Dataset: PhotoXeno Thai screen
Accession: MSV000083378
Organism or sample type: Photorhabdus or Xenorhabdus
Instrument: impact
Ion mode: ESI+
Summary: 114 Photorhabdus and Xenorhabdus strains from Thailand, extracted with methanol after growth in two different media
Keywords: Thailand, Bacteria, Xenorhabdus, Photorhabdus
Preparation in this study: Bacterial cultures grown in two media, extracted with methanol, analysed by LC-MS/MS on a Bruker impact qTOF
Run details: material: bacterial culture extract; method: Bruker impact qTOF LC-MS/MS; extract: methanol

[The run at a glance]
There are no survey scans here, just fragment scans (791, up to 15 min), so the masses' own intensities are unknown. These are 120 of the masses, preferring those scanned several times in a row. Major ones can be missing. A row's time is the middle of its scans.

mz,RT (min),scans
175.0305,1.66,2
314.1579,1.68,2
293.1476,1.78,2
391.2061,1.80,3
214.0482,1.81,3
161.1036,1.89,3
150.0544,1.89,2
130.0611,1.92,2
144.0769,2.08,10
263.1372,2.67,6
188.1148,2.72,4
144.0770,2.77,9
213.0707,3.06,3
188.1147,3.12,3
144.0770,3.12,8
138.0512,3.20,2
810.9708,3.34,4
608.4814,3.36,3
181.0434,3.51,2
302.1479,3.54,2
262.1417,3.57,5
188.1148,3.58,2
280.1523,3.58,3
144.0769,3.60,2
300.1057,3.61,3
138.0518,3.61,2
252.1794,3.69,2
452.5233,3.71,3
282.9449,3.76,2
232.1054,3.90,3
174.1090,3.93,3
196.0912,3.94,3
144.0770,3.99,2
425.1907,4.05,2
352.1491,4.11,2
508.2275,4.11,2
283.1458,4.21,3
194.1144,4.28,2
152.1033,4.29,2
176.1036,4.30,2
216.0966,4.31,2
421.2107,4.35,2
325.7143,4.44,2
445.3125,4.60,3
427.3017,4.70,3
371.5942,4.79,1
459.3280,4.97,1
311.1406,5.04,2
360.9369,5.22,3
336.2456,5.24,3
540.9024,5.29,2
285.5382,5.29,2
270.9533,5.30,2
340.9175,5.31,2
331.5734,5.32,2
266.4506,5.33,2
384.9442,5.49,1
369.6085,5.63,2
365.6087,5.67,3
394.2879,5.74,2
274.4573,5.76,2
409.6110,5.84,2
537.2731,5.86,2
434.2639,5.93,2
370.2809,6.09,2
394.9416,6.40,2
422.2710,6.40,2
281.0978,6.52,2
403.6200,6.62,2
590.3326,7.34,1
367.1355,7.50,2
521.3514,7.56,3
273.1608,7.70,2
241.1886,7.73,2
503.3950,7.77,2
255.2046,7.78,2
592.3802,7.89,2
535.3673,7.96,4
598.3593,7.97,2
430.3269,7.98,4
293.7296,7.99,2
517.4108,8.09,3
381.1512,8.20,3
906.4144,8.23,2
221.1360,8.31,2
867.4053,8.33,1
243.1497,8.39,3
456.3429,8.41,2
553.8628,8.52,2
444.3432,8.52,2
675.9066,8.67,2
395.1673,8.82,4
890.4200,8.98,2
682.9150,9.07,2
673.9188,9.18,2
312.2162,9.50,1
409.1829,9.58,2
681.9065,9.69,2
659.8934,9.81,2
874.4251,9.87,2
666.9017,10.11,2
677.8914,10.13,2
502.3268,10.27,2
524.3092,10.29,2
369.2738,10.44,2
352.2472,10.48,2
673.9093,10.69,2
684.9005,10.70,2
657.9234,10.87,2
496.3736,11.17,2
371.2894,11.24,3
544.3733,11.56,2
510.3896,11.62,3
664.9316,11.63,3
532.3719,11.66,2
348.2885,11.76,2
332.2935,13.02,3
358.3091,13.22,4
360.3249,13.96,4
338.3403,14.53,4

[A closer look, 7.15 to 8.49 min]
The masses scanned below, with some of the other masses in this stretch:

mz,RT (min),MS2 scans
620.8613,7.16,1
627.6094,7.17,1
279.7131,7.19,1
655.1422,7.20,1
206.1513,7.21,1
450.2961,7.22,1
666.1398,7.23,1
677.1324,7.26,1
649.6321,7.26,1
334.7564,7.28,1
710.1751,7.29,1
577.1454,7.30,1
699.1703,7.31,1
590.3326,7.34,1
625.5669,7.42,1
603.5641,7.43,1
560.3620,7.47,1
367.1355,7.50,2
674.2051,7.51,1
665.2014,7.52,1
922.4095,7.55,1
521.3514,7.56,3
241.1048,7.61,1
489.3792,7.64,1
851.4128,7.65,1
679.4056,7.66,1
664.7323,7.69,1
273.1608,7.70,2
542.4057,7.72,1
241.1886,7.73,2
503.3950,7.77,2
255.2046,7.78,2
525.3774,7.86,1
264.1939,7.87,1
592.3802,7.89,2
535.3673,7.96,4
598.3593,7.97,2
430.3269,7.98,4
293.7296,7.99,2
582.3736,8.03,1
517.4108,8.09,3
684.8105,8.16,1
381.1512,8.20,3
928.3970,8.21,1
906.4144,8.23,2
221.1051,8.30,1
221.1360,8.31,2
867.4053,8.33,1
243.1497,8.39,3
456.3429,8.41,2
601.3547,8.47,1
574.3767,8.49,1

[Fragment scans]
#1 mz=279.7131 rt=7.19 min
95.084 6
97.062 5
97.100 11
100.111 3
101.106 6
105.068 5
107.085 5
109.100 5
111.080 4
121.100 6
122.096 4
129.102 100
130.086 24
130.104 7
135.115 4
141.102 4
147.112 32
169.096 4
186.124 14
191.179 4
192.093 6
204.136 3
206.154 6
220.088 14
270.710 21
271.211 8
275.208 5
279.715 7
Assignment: No confident match or formula.

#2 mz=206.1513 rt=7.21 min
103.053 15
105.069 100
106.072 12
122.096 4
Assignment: Ion formula C13H20NO+; adduct and structure open.
Assigned peaks: 103.053 C8H7+ (loss of C5H13NO); 105.069 C8H9+ (loss of C5H11NO)

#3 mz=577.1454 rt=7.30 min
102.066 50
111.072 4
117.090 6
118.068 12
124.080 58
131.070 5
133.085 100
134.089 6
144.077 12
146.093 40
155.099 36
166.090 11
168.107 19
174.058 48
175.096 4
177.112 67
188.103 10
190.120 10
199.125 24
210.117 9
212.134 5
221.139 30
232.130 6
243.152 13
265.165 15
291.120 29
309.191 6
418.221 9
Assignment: Formula candidates: C30H24F3N4O3S+, score 0.12.

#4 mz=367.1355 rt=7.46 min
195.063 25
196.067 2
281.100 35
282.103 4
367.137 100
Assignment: Ion formula C16H24NaO8+; adduct and structure open.

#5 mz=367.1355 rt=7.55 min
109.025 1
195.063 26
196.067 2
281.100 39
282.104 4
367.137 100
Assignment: Ion formula C16H24NaO8+; adduct and structure open.

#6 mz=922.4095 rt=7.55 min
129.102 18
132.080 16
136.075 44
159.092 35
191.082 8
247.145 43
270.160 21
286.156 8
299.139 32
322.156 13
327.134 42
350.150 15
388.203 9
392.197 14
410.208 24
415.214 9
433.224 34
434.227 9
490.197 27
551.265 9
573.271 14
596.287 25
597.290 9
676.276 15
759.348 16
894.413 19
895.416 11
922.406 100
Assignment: Tentative composition C52H56N7O9+.
Assigned peaks: 132.080 C9H10N+; 136.075 C8H10NO+; 159.092 C10H11N2+; 191.082 C10H11N2O2+; 270.160 C16H20N3O+; 894.413 C51H56N7O8+ (loss of CO); 922.406 C52H56N7O9+ (precursor)

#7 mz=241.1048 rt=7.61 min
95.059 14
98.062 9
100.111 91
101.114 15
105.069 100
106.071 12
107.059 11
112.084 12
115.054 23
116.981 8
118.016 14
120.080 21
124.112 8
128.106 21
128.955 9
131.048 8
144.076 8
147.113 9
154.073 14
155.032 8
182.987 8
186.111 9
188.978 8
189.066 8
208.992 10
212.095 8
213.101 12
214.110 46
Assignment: Unknown.

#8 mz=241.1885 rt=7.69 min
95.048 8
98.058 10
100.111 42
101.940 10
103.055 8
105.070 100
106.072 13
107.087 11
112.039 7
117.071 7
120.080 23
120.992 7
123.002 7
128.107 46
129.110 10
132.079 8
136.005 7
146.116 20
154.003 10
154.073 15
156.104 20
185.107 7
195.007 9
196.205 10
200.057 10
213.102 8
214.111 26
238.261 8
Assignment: Formula candidates: C13H25N2O2+, score 0.24. By mass alone: 100.111 C6H14N+.

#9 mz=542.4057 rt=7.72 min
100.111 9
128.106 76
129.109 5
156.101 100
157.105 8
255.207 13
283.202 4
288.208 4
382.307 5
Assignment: Formula candidates: C30H56NO7+, score 0.10. By mass alone: 100.111 C6H14N+.

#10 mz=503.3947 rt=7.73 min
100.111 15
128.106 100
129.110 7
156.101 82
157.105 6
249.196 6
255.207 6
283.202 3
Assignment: Tentatively CNC(CC(C)C)C(=O)N(C)C(CC(C)C)C(=O)N(C)C(CC(C)C)C(=O)NCCc1ccccc1 or a related isomer (C29H50N4O3, [M+H]+). Likely class: Carboxylic acids and derivatives.
Assigned peaks: 100.111 C6H14N+; 128.106 C7H14NO+; 156.101 C8H14NO2+; 249.196 C15H25N2O+

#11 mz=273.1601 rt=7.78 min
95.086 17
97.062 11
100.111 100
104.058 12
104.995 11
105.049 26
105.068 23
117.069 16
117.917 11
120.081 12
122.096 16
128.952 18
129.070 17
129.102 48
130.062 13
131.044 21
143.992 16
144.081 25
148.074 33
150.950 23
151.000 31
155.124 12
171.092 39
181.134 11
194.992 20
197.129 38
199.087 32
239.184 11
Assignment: Formula candidates: C13H25N2O2S+, score 0.09. By mass alone: 122.096 C8H12N+, 100.111 C6H14N+, 95.086 C7H11+.

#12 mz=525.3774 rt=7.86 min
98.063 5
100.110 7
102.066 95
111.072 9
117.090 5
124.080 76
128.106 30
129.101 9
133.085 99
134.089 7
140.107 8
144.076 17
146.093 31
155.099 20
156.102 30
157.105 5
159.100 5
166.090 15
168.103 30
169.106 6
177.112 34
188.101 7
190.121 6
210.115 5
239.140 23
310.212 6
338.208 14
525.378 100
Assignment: Elutes with scan 10, and the two masses fit one molecule, C29H50N4O3, as [M+H]+ there and [M+Na]+ here. Tentatively CNC(CC(C)C)C(=O)N(C)C(CC(C)C)C(=O)N(C)C(CC(C)C)C(=O)NCCc1ccccc1 or a related isomer (C29H50N4O3, [M+Na]+). Another ion of the same compound would help confirm this.
Assigned peaks: 100.110 C6H14N+; 102.066 C3H8N3O+; 117.090 C6H13O2+; 128.106 C7H14NO+; 140.107 C8H14NO+; 156.102 C8H14NO2+; 159.100 C8H15O3+; 338.208 C20H29NNaO2+ (loss of C9H21N3O); 525.378 C29H50N4NaO3+ (precursor)

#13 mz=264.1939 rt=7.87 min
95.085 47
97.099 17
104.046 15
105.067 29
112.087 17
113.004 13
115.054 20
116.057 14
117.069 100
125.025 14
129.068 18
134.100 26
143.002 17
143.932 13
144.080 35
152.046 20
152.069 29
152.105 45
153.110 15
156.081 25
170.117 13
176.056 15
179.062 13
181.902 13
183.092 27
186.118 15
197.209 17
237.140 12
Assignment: C16H26NO2+; most likely C16H25NO2 as [M+H]+. No structure assigned. Some main peaks are unassigned, so the spectrum may be mixed.

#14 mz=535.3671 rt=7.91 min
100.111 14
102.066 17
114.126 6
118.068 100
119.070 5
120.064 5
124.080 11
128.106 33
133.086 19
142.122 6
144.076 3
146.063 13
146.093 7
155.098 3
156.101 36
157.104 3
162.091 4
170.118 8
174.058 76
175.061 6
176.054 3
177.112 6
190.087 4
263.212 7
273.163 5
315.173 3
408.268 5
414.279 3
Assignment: Formula candidates: C27H56N2O4PS+, score 0.37. By mass alone: 170.118 C9H16NO2+, 114.126 C7H16N+, 100.111 C6H14N+.

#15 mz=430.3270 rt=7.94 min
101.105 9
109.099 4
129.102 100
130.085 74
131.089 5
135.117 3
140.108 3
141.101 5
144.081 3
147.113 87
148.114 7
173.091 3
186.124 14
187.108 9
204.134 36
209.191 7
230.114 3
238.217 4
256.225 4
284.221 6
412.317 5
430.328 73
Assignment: C22H44N3O5+; most likely C22H43N3O5 as [M+H]+. No structure assigned. Likely class: Polypeptides.
Chance of each structure for C22H43N3O5 [M+H]+: CCCCCCCCCCCC(O)CC(=O)NCC(=O)NC(CCCCN)C(=O)O (in silico) (22%); other (78%)
Assigned peaks: 101.105 C5H13N2+; 130.085 C6H12NO2+; 141.101 C7H13N2O+; 147.113 C6H15N2O2+; 187.108 C8H15N2O3+; 204.134 C8H18N3O3+; 284.221 C16H30NO3+ (loss of C6H14N2O2); 412.317 C22H42N3O4+ (loss of H2O); 430.328 C22H44N3O5+ (precursor)

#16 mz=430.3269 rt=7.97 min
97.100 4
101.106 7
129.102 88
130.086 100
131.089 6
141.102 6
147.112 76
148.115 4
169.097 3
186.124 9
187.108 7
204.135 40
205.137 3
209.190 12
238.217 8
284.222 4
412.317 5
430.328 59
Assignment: C22H44N3O5+; most likely C22H43N3O5 as [M+H]+. No structure assigned. Likely class: Polypeptides.
Chance of each structure for C22H43N3O5 [M+H]+: CCCCCCCCCCCC(O)CC(=O)NCC(=O)NC(CCCCN)C(=O)O (in silico) (22%); other (78%)
Assigned peaks: 97.100 C7H13+; 101.106 C5H13N2+; 130.086 C6H12NO2+; 141.102 C7H13N2O+; 147.112 C6H15N2O2+; 209.190 C14H25O+; 238.217 C15H28NO+ (loss of C7H16N2O4); 412.317 C22H42N3O4+ (loss of H2O); 430.328 C22H44N3O5+ (precursor)

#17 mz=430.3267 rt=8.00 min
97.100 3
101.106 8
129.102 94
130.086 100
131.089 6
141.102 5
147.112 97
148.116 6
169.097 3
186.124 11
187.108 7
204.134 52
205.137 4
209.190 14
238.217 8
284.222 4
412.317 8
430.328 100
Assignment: C22H44N3O5+; most likely C22H43N3O5 as [M+H]+. No structure assigned. Likely class: Polypeptides.
Chance of each structure for C22H43N3O5 [M+H]+: CCCCCCCCCCCC(O)CC(=O)NCC(=O)NC(CCCCN)C(=O)O (in silico) (22%); other (78%)
Assigned peaks: 101.106 C5H13N2+; 130.086 C6H12NO2+; 141.102 C7H13N2O+; 147.112 C6H15N2O2+; 187.108 C8H15N2O3+; 209.190 C14H25O+; 238.217 C15H28NO+ (loss of C7H16N2O4); 412.317 C22H42N3O4+ (loss of H2O); 430.328 C22H44N3O5+ (precursor)

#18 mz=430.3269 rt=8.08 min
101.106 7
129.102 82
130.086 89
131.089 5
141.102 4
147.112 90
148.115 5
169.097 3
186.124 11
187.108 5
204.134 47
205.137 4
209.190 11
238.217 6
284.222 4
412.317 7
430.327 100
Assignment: C22H44N3O5+; most likely C22H43N3O5 as [M+H]+. No structure assigned. Likely class: Polypeptides.
Chance of each structure for C22H43N3O5 [M+H]+: CCCCCCCCCCCC(O)CC(=O)NCC(=O)NC(CCCCN)C(=O)O (in silico) (22%); other (78%)
Assigned peaks: 101.106 C5H13N2+; 130.086 C6H12NO2+; 141.102 C7H13N2O+; 147.112 C6H15N2O2+; 209.190 C14H25O+; 238.217 C15H28NO+ (loss of C7H16N2O4); 412.317 C22H42N3O4+ (loss of H2O); 430.327 C22H44N3O5+ (precursor)

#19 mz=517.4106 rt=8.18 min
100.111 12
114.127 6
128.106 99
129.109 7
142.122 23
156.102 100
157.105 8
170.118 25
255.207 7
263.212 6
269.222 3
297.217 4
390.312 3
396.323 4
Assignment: By mass alone: 114.127 C7H16N+, 100.111 C6H14N+.

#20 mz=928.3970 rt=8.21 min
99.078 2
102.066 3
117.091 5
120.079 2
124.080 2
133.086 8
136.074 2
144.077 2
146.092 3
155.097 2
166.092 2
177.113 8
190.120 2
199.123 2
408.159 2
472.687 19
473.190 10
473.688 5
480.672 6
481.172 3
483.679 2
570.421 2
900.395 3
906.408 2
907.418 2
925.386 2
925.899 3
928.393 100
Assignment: C52H55N7NaO8+; most likely C52H55N7O8 as [M+Na]+. No structure assigned. Likely class: Carboxylic acids and derivatives. Another ion of the same compound would help confirm this.
Assigned peaks: 102.066 C3H8N3O+; 117.091 C6H13O2+; 120.079 C8H10N+; 136.074 C8H10NO+; 199.123 C13H15N2+; 900.395 C51H55N7NaO7+ (loss of CO); 928.393 C52H55N7NaO8+ (precursor)

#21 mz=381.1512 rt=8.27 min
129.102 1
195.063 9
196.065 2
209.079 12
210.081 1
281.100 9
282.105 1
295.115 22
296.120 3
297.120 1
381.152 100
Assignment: C17H26NaO8+; most likely C17H26O8 as [M+Na]+. No structure assigned.
Chance of each structure for C17H26O8 [M+Na]+: CC1CCC(=O)OC(C)CC(=O)OC(C)CC(=O)OC(C)CC(=O)O1 (in silico) (15%); CCC1CC(=O)OC(C)CC(=O)OC(C)CC(=O)OC(C)CC(=O)O1 (in silico) (5%); other (80%)

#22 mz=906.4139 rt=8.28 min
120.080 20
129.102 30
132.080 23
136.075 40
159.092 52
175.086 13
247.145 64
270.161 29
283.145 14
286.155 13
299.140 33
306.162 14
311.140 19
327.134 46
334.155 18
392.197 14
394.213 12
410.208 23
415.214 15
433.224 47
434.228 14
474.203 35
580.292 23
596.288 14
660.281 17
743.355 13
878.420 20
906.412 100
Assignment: Elutes with scan 20, and the two masses fit one molecule, C52H55N7O8, as [M+Na]+ there and [M+H]+ here. That would make the ion C52H56N7O8+.
Assigned peaks: 120.080 C8H10N+; 132.080 C9H10N+; 136.075 C8H10NO+; 159.092 C10H11N2+; 175.086 C10H11N2O+; 270.161 C16H20N3O+; 878.420 C51H56N7O7+ (loss of CO); 906.412 C52H56N7O8+ (precursor)

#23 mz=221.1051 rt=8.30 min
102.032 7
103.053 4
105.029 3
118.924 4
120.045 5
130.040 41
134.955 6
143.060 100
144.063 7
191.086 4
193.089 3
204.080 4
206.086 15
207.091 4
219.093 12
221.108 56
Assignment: C15H13N2+; most likely C15H12N2 as [M+H]+. No structure assigned. Likely class: Diazanaphthalenes.
Chance of each structure for C15H12N2 [M+H]+: 2-methyl-3-phenylquinoxaline, Cc1nc2ccccc2nc1-c1ccccc1 (37%); other (63%)
Assigned peaks: 102.032 C7H4N+ (loss of C8H9N); 143.060 C9H7N2+ (loss of C6H6); 204.080 C15H10N+ (loss of NH3); 221.108 C15H13N2+ (precursor)

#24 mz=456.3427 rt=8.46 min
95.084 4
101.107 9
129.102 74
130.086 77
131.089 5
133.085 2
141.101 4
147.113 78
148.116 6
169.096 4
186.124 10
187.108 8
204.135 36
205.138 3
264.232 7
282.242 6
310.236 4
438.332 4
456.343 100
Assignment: C24H46N3O5+; most likely C24H45N3O5 as [M+H]+. No structure assigned. Likely class: Carboxylic acids and derivatives.
Chance of each structure for C24H45N3O5 [M+H]+: CCCCCCC=CCCCCCC(O)CC(=O)NCC(=O)NC(CCCCN)C(=O)O (in silico) (17%); other (83%)
Assigned peaks: 95.084 C7H11+; 101.107 C5H13N2+; 130.086 C6H12NO2+; 141.101 C7H13N2O+; 147.113 C6H15N2O2+; 169.096 C8H13N2O2+; 264.232 C17H30NO+ (loss of C7H16N2O4); 282.242 C17H32NO2+ (loss of C7H14N2O3); 310.236 C18H32NO3+ (loss of C6H14N2O2); 438.332 C24H44N3O4+ (loss of H2O); 456.343 C24H46N3O5+ (precursor)

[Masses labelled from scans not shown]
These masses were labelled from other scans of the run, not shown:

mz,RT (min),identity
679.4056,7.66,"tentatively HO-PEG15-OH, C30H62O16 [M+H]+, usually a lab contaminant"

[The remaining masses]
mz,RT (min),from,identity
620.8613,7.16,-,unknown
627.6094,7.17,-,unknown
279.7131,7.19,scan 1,unknown
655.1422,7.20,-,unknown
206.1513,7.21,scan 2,C13H20NO+
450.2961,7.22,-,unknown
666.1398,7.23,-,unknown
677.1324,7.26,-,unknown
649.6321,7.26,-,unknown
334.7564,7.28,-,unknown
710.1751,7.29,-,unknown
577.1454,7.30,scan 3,unknown
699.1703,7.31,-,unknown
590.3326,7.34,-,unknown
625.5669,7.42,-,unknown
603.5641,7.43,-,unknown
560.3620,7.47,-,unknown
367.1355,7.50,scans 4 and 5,C16H24NaO8+
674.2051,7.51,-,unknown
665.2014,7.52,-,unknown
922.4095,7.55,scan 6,tentatively C52H56N7O9+
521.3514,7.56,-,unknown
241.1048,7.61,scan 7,unknown
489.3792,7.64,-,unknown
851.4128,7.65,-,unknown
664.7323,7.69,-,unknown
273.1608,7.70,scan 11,unknown
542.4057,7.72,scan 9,unknown
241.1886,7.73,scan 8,unknown
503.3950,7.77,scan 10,"tentatively CNC(CC(C)C)C(=O)N(C)C(CC(C)C)C(=O)N(C)C(CC(C)C)C(=O)NCCc1ccccc1 or an isomer, C29H50N4O3 [M+H]+"
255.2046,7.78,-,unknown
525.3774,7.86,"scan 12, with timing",probably [M+Na]+ of the molecule that gives 503.3950 (C29H50N4O3)
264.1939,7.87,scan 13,probably C16H25NO2 [M+H]+ (the spectrum may be mixed)
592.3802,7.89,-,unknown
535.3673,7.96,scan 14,unknown
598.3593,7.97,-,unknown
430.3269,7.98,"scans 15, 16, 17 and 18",probably C22H43N3O5 [M+H]+
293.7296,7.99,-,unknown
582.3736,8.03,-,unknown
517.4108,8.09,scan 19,unknown
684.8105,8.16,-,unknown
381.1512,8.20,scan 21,probably C17H26O8 [M+Na]+
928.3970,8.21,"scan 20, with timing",probably [M+Na]+ of the molecule that gives 906.4144 (C52H55N7O8)
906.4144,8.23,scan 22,probably C52H55N7O8 [M+H]+
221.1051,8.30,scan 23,probably C15H12N2 [M+H]+
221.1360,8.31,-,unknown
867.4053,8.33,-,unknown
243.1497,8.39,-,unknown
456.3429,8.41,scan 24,probably C24H45N3O5 [M+H]+
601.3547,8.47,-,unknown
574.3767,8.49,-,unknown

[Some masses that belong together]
- At 7.77 min, 2 masses probably come from one molecule, tentatively CNC(CC(C)C)C(=O)N(C)C(CC(C)C)C(=O)N(C)C(CC(C)C)C(=O)NCCc1ccccc1 or an isomer (C29H50N4O3): 503.3950 [M+H]+ and 525.3774 [M+Na]+.
- At 8.23 min, 2 masses probably come from one molecule, C52H55N7O8: 906.4144 [M+H]+ and 928.3970 [M+Na]+.